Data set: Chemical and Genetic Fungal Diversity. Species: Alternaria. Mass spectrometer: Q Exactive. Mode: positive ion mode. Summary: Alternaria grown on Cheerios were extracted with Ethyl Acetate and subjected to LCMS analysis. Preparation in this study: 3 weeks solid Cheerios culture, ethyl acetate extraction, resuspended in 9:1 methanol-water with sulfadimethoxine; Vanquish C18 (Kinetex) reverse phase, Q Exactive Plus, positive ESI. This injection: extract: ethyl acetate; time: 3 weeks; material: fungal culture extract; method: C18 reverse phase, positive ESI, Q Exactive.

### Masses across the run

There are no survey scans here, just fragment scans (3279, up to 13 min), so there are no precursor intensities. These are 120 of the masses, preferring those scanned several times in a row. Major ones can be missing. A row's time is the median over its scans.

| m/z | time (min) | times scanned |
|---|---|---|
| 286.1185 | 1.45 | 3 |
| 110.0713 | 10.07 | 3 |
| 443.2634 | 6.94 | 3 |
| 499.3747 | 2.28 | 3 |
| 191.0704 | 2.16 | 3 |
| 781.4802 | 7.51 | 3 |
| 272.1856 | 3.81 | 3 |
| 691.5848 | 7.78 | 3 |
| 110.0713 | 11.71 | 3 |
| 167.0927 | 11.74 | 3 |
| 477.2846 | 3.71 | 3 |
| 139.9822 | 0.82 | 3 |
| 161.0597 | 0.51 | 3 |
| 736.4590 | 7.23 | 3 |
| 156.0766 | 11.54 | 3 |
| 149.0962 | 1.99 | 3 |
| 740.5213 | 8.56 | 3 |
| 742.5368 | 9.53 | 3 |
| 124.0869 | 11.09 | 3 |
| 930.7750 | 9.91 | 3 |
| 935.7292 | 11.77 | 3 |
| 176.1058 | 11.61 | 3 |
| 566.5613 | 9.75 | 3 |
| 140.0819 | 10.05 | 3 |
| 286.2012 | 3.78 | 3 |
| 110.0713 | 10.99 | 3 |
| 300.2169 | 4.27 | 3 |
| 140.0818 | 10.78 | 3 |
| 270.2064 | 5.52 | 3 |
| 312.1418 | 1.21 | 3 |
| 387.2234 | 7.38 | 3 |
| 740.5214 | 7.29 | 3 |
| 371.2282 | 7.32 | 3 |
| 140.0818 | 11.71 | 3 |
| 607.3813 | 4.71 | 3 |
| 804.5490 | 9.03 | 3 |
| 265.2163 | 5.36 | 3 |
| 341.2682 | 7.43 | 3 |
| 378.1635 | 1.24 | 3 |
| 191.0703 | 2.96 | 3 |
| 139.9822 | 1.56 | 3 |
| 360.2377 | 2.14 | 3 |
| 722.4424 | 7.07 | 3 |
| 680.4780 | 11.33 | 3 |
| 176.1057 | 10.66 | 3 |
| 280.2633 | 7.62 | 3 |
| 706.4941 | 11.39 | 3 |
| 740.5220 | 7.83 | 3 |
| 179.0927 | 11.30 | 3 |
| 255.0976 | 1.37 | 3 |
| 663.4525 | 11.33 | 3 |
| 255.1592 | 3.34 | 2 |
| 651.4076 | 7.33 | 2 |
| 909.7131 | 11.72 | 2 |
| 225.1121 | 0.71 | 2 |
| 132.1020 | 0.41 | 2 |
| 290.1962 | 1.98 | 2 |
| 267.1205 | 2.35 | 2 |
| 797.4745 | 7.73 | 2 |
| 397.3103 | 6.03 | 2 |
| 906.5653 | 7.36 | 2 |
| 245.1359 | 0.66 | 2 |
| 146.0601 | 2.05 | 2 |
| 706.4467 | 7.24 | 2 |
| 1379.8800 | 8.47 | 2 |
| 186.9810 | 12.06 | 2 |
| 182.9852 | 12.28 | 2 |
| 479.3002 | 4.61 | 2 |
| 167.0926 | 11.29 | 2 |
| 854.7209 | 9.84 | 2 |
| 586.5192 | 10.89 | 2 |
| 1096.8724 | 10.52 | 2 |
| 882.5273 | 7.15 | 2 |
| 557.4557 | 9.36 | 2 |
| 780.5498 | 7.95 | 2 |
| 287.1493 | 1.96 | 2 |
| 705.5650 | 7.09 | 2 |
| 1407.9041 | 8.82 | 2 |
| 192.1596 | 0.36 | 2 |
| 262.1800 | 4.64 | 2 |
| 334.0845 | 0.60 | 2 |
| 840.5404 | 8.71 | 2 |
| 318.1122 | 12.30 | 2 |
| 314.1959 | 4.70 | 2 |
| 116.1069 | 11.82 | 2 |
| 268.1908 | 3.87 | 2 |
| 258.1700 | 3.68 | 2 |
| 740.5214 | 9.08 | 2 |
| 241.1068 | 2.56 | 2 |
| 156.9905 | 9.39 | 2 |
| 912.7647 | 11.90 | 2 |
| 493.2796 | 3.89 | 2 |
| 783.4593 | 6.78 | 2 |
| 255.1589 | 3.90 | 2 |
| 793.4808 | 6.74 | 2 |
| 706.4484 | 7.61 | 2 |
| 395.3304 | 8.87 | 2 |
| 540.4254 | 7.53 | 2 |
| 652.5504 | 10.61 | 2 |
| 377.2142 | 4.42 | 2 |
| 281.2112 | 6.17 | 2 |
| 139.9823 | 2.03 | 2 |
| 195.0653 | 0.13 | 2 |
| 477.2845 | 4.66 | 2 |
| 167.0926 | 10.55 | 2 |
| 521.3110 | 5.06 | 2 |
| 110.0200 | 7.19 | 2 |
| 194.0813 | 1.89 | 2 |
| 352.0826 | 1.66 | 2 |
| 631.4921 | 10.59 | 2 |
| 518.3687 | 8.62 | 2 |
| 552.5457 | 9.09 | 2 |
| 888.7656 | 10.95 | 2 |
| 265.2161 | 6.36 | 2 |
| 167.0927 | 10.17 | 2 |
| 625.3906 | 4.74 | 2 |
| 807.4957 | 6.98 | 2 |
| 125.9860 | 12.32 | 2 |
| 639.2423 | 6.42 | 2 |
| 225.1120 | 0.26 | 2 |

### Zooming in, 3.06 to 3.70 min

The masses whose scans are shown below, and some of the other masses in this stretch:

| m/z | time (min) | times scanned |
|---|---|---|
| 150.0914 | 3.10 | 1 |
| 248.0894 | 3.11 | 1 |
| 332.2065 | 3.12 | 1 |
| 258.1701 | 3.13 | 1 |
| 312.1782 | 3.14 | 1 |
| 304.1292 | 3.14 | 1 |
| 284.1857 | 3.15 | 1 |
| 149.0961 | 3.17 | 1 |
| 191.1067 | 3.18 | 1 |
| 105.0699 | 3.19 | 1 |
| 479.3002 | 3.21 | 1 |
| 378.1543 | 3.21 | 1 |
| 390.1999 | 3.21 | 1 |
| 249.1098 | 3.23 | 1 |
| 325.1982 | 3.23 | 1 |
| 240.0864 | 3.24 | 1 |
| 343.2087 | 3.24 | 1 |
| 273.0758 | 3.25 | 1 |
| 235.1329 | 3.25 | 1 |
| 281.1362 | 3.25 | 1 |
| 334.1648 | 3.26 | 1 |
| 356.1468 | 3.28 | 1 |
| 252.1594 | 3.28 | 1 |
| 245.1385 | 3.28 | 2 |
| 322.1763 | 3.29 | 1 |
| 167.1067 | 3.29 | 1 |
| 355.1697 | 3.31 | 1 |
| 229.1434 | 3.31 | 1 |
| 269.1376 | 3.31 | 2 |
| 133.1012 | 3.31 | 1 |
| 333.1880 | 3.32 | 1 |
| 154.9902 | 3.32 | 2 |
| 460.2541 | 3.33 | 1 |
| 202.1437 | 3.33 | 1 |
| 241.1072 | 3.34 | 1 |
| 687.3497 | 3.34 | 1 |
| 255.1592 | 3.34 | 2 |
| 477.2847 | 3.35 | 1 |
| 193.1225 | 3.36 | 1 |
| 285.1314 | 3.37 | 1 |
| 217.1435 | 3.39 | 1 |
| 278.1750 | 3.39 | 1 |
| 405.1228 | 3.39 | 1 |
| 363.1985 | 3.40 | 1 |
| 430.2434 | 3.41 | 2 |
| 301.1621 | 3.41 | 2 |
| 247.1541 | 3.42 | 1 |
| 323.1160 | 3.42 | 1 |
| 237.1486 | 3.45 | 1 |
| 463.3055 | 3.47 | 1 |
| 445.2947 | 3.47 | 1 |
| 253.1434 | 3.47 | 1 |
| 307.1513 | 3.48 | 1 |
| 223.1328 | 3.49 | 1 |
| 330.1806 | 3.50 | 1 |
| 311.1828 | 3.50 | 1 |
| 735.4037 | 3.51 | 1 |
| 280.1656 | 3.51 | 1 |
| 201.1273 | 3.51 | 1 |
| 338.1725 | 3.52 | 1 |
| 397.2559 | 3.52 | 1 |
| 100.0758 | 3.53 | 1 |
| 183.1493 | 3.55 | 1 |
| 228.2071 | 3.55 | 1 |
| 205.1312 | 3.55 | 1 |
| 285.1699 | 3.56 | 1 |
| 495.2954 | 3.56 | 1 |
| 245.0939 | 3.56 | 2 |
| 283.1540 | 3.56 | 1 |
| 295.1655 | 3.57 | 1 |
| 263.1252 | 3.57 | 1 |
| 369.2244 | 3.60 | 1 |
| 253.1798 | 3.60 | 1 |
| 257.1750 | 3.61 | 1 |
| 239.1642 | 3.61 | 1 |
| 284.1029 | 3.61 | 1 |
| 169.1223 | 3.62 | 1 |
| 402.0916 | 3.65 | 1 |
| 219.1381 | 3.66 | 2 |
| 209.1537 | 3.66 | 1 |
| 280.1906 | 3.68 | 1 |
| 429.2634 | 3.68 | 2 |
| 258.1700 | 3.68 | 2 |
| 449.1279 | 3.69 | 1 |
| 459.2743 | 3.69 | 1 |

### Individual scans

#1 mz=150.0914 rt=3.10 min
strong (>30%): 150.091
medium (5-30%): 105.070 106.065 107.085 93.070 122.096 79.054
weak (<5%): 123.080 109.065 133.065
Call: Composition C9H12NO+; not identified further.
Peaks:
  150.091 C9H12NO+ (precursor)
  133.065 C9H9O+ (loss of NH3)
  123.080 C8H11O+ (loss of HCN)
  122.096 C8H12N+ (loss of CO)
  109.065 C7H9O+ (loss of C2H3N)
  107.085 C8H11+ (loss of HNCO)
  106.065 C7H8N+ (loss of C2H4O)
  105.070 C8H9+ (loss of CH3NO)
  93.070 C7H9+ (loss of C2H3NO)
  79.054 C6H7+ (loss of C3H5NO)

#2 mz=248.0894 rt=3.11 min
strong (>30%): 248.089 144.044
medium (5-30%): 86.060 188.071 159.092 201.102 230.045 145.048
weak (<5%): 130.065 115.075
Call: Ion formula probably C11H15NNaO4+. This ion alone may not settle the call.
Peaks:
  248.089 C11H15NNaO4+ (precursor)
  188.071 C11H10NO2+
  144.044 C9H6NO+
  130.065 C9H8N+
  115.075 C6H11O2+
  86.060 C4H8NO+

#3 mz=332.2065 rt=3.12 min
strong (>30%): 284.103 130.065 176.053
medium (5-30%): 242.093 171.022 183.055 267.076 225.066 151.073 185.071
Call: Ion formula probably C16H30NO6+. This scan alone may not settle the call. Some main peaks are unassigned, so the spectrum may be mixed.

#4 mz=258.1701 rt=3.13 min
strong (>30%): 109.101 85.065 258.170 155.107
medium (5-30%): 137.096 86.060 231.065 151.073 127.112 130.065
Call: Ion formula probably C13H24NO4+.
Peaks:
  258.170 C13H24NO4+ (precursor)
  155.107 C9H15O2+
  137.096 C9H13O+
  127.112 C8H15O+
  109.101 C8H13+
  85.065 C5H9O+

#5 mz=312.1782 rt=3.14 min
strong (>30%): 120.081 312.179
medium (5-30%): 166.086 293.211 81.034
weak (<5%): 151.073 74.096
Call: Ion formula probably C14H27NNaO5+. This ion alone may not settle the call.
Peaks:
  312.179 C14H27NNaO5+ (precursor)
  166.086 C9H12NO2+
  120.081 C8H10N+
  81.034 C5H5O+

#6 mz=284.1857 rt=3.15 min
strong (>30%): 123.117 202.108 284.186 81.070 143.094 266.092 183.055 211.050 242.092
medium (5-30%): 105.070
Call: Composition C15H26NO4+; not identified further.
Peaks:
  284.186 C15H26NO4+ (precursor)
  202.108 C9H16NO4+ (loss of C6H10)
  123.117 C9H15+
  105.070 C8H9+
  81.070 C6H9+

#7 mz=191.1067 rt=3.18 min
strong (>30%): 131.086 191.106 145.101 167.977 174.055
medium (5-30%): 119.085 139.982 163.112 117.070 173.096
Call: Composition C12H15O2+; not identified further.
Peaks:
  191.106 C12H15O2+ (precursor)
  173.096 C12H13O+ (loss of H2O)
  163.112 C11H15O+ (loss of CO)
  145.101 C11H13+ (loss of CH2O2)
  131.086 C10H11+ (loss of C2H4O2)
  119.085 C9H11+ (loss of C3H4O2)
  117.070 C9H9+ (loss of C3H6O2)

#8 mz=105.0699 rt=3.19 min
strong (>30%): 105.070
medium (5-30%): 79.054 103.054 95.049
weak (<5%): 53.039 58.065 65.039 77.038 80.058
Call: Composition C8H9+; not identified further.

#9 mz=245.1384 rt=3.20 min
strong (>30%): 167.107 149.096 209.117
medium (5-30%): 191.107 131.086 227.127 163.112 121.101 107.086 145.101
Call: C12H21O5+; most likely C12H20O5 as [M+H]+. No structure assigned.
Peaks:
  209.117 C12H17O3+ (loss of 2 H2O)
  191.107 C12H15O2+ (loss of 3 H2O)
  167.107 C10H15O2+ (loss of C2H6O3)
  163.112 C11H15O+
  149.096 C10H13O+
  145.101 C11H13+
  131.086 C10H11+
  107.086 C8H11+

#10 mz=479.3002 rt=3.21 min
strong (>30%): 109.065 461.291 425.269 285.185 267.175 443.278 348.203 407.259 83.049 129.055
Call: Composition C27H43O7+; not identified further.
Peaks:
  461.291 C27H41O6+ (loss of H2O)
  443.278 C27H39O5+ (loss of 2 H2O)
  425.269 C27H37O4+ (loss of 3 H2O)
  407.259 C27H35O3+
  285.185 C19H25O2+
  129.055 C6H9O3+
  109.065 C7H9O+
  83.049 C5H7O+

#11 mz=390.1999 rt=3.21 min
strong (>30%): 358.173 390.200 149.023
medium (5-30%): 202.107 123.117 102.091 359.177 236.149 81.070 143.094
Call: Ion formula probably C18H29N3NaO5+.
Peaks:
  390.200 C18H29N3NaO5+ (precursor)
  358.173 C17H25N3NaO4+ (loss of CH4O)
  236.149 C10H22NO5+
  202.107 C9H16NO4+
  149.023 C8H5O3+
  123.117 C9H15+
  102.091 C5H12NO+
  81.070 C6H9+

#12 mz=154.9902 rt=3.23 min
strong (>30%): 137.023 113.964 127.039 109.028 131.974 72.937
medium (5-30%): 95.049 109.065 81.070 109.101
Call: Probably not a sample metabolite as such: iron adduct ion, FeC4H7N2O+.

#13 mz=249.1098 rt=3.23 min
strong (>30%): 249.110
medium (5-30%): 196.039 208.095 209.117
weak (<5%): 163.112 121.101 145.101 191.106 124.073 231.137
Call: Low-mass fragments fit 163.112 C11H15O+.

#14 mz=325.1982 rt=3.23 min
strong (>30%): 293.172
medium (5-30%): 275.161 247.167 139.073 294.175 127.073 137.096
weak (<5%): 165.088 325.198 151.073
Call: Losses from the precursor: CH4O to 293.172.

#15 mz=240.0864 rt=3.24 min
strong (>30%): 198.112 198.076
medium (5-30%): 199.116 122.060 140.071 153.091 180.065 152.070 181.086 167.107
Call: C11H14NO5+; most likely C11H13NO5 as [M+H]+. No structure assigned. Some main peaks are unassigned, so the spectrum may be mixed.

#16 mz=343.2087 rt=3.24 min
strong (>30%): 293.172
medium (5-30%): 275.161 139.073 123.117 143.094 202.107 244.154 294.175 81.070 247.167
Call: Low-mass fragments fit 123.117 C9H15+, 81.070 C6H9+.

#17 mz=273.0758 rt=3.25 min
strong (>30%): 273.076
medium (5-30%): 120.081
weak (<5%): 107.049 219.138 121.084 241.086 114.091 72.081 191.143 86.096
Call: Low-mass fragments fit 120.081 C8H10N+, 114.091 C6H12NO+, 107.049 C7H7O+, 86.096 C5H12N+, 72.081 C4H10N+. Often a marker: 120.081 (phenylalanine immonium); isomers are possible.

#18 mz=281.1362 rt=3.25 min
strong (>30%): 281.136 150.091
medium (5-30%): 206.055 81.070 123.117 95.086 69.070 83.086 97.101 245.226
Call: Ion formula probably C13H22NaO5+. This ion alone may not settle the call.
Peaks:
  281.136 C13H22NaO5+ (precursor)
  123.117 C9H15+
  97.101 C7H13+
  95.086 C7H11+
  83.086 C6H11+
  81.070 C6H9+
  69.070 C5H9+

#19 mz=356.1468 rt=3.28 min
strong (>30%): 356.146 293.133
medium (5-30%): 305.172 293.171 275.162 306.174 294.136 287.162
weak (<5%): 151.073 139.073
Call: Composition C18H23NNaO5+; not identified further. This ion alone may not settle the call.

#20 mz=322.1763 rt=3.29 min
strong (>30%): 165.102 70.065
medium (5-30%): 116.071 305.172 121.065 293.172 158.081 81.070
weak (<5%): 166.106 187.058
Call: C16H24N3O4+; most likely C16H23N3O4 as [M+H]+. No structure assigned.
Peaks:
  165.102 C9H13N2O+
  158.081 C7H12NO3+
  121.065 C8H9O+
  116.071 C5H10NO2+
  81.070 C6H9+
  70.065 C4H8N+

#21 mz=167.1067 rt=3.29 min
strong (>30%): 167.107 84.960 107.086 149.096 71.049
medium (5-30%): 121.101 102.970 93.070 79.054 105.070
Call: Composition C10H15O2+; not identified further.
Peaks:
  167.107 C10H15O2+ (precursor)
  149.096 C10H13O+ (loss of H2O)
  107.086 C8H11+ (loss of C2H4O2)
  105.070 C8H9+ (loss of C2H6O2)
  93.070 C7H9+ (loss of C3H6O2)
  79.054 C6H7+ (loss of C4H8O2)
  71.049 C4H7O+ (loss of C6H8O)

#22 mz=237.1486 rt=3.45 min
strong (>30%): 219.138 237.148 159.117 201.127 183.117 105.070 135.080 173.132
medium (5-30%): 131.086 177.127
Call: Composition C14H21O3+; not identified further.
Peaks:
  237.148 C14H21O3+ (precursor)
  219.138 C14H19O2+ (loss of H2O)
  201.127 C14H17O+ (loss of 2 H2O)
  183.117 C14H15+ (loss of 3 H2O)
  177.127 C12H17O+ (loss of C2H4O2)
  173.132 C13H17+ (loss of CH2O2 + H2O)
  159.117 C12H15+ (loss of C2H6O3)
  135.080 C9H11O+
  131.086 C10H11+
  105.070 C8H9+

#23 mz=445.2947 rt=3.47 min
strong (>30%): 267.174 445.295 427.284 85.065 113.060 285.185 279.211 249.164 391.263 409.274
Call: Composition C27H41O5+; not identified further. Likely class: Steroids and steroid derivatives.
Peaks:
  445.295 C27H41O5+ (precursor)
  427.284 C27H39O4+ (loss of H2O)
  409.274 C27H37O3+ (loss of 2 H2O)
  391.263 C27H35O2+ (loss of 3 H2O)
  285.185 C19H25O2+
  279.211 C21H27+
  267.174 C19H23O+
  113.060 C6H9O2+
  85.065 C5H9O+

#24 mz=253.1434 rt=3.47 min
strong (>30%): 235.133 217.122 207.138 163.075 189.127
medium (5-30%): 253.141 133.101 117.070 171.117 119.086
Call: C14H21O4+; most likely C14H20O4 as [M+H]+. No structure assigned.
Peaks:
  253.141 C14H21O4+ (precursor)
  235.133 C14H19O3+ (loss of H2O)
  217.122 C14H17O2+ (loss of 2 H2O)
  207.138 C13H19O2+ (loss of CH2O2)
  189.127 C13H17O+ (loss of CH2O2 + H2O)
  171.117 C13H15+
  163.075 C10H11O2+ (loss of C4H10O2)
  133.101 C10H13+
  119.086 C9H11+
  117.070 C9H9+

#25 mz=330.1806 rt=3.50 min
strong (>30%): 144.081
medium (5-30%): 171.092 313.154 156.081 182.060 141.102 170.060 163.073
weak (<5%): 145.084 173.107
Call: C18H24N3O3+; most likely C18H23N3O3 as [M+H]+. No structure assigned. Likely class: Carboxylic acids and derivatives.
Peaks:
  313.154 C18H21N2O3+ (loss of NH3)
  182.060 C12H8NO+
  173.107 C11H13N2+
  171.092 C11H11N2+
  170.060 C11H8NO+
  156.081 C11H10N+
  144.081 C10H10N+
  141.102 C7H13N2O+
Candidates for C18H23N3O3 [M+H]+, with the chance of each:
  CC(C)CC(NC(=O)C1Cc2c([nH]c3ccccc23)CN1)C(=O)O (in silico): 0.10
  CCC(C)C(NC(=O)C1Cc2c([nH]c3ccccc23)CN1)C(=O)O (in silico): 0.03
  none of these: 0.87

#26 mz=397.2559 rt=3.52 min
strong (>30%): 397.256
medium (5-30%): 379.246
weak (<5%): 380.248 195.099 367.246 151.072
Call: Composition C20H38NaO6+; not identified further.
Peaks:
  397.256 C20H38NaO6+ (precursor)
  379.246 C20H36NaO5+ (loss of H2O)
  367.246 C19H36NaO5+ (loss of CH2O)
  195.099 C9H16NaO3+
  151.072 C7H12NaO2+

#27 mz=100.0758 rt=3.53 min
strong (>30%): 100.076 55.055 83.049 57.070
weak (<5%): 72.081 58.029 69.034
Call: Composition C5H10NO+; not identified further.
Peaks:
  100.076 C5H10NO+ (precursor)
  83.049 C5H7O+ (loss of NH3)
  72.081 C4H10N+ (loss of CO)
  58.029 C2H4NO+ (loss of C3H6)
  57.070 C4H9+ (loss of HNCO)
  55.055 C4H7+ (loss of CH3NO)

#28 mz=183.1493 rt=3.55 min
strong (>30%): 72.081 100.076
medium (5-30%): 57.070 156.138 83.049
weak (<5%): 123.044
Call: Composition C10H19N2O+; not identified further.
Peaks:
  156.138 C9H18NO+ (loss of HCN)
  100.076 C5H10NO+ (loss of C5H9N)
  83.049 C5H7O+
  72.081 C4H10N+
  57.070 C4H9+

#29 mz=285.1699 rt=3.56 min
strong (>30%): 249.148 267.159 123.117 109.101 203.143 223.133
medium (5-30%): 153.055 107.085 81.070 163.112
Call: Composition C15H25O5+; not identified further.
Peaks:
  267.159 C15H23O4+ (loss of H2O)
  249.148 C15H21O3+ (loss of 2 H2O)
  223.133 C13H19O3+ (loss of C2H6O2)
  203.143 C14H19O+
  163.112 C11H15O+
  153.055 C8H9O3+
  123.117 C9H15+
  109.101 C8H13+
  107.085 C8H11+
  81.070 C6H9+

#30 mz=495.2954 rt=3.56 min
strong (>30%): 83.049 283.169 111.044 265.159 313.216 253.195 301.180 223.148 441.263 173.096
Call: Composition C27H43O8+; not identified further.
Peaks:
  441.263 C27H37O5+ (loss of 3 H2O)
  313.216 C21H29O2+
  301.180 C19H25O3+
  265.159 C19H21O+
  253.195 C19H25+
  223.148 C17H19+
  173.096 C12H13O+
  111.044 C6H7O2+
  83.049 C5H7O+

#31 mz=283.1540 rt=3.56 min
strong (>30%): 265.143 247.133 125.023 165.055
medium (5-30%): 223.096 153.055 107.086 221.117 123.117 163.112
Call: Composition C15H23O5+; not identified further.
Peaks:
  265.143 C15H21O4+ (loss of H2O)
  247.133 C15H19O3+ (loss of 2 H2O)
  223.096 C12H15O4+ (loss of C3H8O)
  221.117 C13H17O3+ (loss of C2H6O2)
  165.055 C9H9O3+
  163.112 C11H15O+
  153.055 C8H9O3+
  125.023 C6H5O3+
  123.117 C9H15+
  107.086 C8H11+

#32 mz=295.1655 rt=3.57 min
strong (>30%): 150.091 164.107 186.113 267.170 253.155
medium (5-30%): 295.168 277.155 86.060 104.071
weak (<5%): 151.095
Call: C15H23N2O4+; most likely C15H22N2O4 as [M+H]+. No structure assigned.
Peaks:
  295.168 C15H23N2O4+ (precursor)
  277.155 C15H21N2O3+ (loss of H2O)
  267.170 C14H23N2O3+ (loss of CO)
  253.155 C13H21N2O3+ (loss of C2H2O)
  186.113 C9H16NO3+
  164.107 C10H14NO+
  150.091 C9H12NO+
  104.071 C4H10NO2+
  86.060 C4H8NO+

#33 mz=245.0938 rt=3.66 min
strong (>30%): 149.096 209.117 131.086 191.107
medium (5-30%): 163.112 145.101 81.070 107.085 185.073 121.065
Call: C12H18ClO3+; most likely C12H17ClO3 as [M+H]+. No structure assigned.
Peaks:
  209.117 C12H17O3+ (loss of HCl)
  191.107 C12H15O2+
  185.073 C10H14ClO+ (loss of C2H4O2)
  163.112 C11H15O+ (loss of CH3ClO2)
  149.096 C10H13O+ (loss of C2H5ClO2)
  145.101 C11H13+
  131.086 C10H11+
  121.065 C8H9O+
  107.085 C8H11+
  81.070 C6H9+

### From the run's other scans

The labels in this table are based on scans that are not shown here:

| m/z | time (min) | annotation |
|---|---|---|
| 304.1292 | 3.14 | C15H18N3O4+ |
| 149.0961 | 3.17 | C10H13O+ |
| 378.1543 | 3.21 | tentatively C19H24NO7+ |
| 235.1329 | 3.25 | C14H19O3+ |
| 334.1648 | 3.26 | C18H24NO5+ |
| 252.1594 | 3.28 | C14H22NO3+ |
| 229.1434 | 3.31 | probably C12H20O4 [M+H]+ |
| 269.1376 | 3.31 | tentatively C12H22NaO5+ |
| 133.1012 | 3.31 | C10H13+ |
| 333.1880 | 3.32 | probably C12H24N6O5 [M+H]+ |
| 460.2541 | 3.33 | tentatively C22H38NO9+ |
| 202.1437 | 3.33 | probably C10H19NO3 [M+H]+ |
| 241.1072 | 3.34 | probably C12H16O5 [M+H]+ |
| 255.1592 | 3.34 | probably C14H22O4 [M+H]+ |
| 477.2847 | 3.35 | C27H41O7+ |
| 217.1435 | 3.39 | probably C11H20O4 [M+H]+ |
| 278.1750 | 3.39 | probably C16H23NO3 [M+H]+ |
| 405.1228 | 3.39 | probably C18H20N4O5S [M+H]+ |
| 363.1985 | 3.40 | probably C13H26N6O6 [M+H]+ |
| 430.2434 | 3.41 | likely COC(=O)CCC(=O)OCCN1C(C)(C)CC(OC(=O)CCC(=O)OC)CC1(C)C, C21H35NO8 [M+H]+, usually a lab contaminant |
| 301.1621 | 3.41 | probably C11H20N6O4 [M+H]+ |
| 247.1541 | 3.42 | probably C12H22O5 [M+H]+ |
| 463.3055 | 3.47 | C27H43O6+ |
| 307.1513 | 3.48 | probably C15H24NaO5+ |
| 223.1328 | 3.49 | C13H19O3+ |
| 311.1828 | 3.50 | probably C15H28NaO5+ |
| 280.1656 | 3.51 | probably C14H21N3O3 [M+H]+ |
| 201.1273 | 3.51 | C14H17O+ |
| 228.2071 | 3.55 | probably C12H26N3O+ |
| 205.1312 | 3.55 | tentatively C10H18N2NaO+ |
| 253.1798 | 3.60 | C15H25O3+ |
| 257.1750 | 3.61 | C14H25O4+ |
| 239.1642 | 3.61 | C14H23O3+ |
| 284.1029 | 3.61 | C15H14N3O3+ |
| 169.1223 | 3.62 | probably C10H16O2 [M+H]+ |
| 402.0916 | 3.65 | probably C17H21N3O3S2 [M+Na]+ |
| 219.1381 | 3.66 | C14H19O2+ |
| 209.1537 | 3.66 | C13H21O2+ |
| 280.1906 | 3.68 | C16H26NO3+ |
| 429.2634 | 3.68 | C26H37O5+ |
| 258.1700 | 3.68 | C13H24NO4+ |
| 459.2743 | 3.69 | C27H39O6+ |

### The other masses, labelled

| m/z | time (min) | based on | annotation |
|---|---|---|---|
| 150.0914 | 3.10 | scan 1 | C9H12NO+ |
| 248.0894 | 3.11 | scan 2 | tentatively C11H15NNaO4+ |
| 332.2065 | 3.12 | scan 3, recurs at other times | tentatively C16H30NO6+ (the spectrum may be mixed) (perhaps background, or a peak's tail) |
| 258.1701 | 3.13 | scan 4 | tentatively C13H24NO4+ |
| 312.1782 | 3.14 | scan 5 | tentatively C14H27NNaO5+ |
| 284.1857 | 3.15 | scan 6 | C15H26NO4+ |
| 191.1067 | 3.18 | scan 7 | C12H15O2+ |
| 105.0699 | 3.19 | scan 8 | probably C8H9+ |
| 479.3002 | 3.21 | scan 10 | C27H43O7+ |
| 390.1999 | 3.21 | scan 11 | tentatively C18H29N3NaO5+ |
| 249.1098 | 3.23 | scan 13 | not assigned |
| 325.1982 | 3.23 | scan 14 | not assigned |
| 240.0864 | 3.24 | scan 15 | probably C11H13NO5 [M+H]+ (the spectrum may be mixed) |
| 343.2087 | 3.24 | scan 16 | not assigned |
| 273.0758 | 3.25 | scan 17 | not assigned |
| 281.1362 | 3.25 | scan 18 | tentatively C13H22NaO5+ |
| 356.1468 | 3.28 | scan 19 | probably C18H23NNaO5+ |
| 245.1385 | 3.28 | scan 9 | probably C12H20O5 [M+H]+ |
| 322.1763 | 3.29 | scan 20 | probably C16H23N3O4 [M+H]+ |
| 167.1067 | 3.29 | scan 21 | C10H15O2+ |
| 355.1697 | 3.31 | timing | probably [M+Na]+ of the molecule that gives 333.1880 (C12H24N6O5) |
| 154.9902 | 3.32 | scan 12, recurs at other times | probably an iron adduct ion (perhaps background, or a peak's tail) |
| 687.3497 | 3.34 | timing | probably [2M+Na]+ of the molecule that gives 333.1880 (C12H24N6O5) |
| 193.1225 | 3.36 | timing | probably [M+H-2H2O]+ of the molecule that gives 229.1434 (C12H20O4) |
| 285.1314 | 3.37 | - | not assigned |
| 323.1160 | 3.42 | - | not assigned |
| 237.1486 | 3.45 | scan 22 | C14H21O3+ |
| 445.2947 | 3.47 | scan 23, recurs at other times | C27H41O5+ (perhaps background, or a peak's tail) |
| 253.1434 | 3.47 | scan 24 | probably C14H20O4 [M+H]+ |
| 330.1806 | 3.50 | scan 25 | probably C18H23N3O3 [M+H]+ |
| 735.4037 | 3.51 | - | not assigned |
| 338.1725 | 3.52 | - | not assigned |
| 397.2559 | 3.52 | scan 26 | C20H38NaO6+ |
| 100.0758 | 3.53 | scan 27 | C5H10NO+ |
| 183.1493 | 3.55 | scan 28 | C10H19N2O+ |
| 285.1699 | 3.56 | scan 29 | C15H25O5+ |
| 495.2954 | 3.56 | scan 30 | C27H43O8+ |
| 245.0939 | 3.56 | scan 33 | probably C12H17ClO3 [M+H]+ |
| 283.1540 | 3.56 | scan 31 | C15H23O5+ |
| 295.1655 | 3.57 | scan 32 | probably C15H22N2O4 [M+H]+ |
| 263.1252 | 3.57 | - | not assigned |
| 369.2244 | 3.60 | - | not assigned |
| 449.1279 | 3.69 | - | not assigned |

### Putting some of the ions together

- At 3.31 min, 2 masses probably come from one molecule, C12H20O4: 229.1434 [M+H]+ and 193.1225 [M+H-2H2O]+.
- At 3.32 min, 3 masses probably come from one molecule, C12H24N6O5: 333.1880 [M+H]+, 355.1697 [M+Na]+ and 687.3497 [2M+Na]+.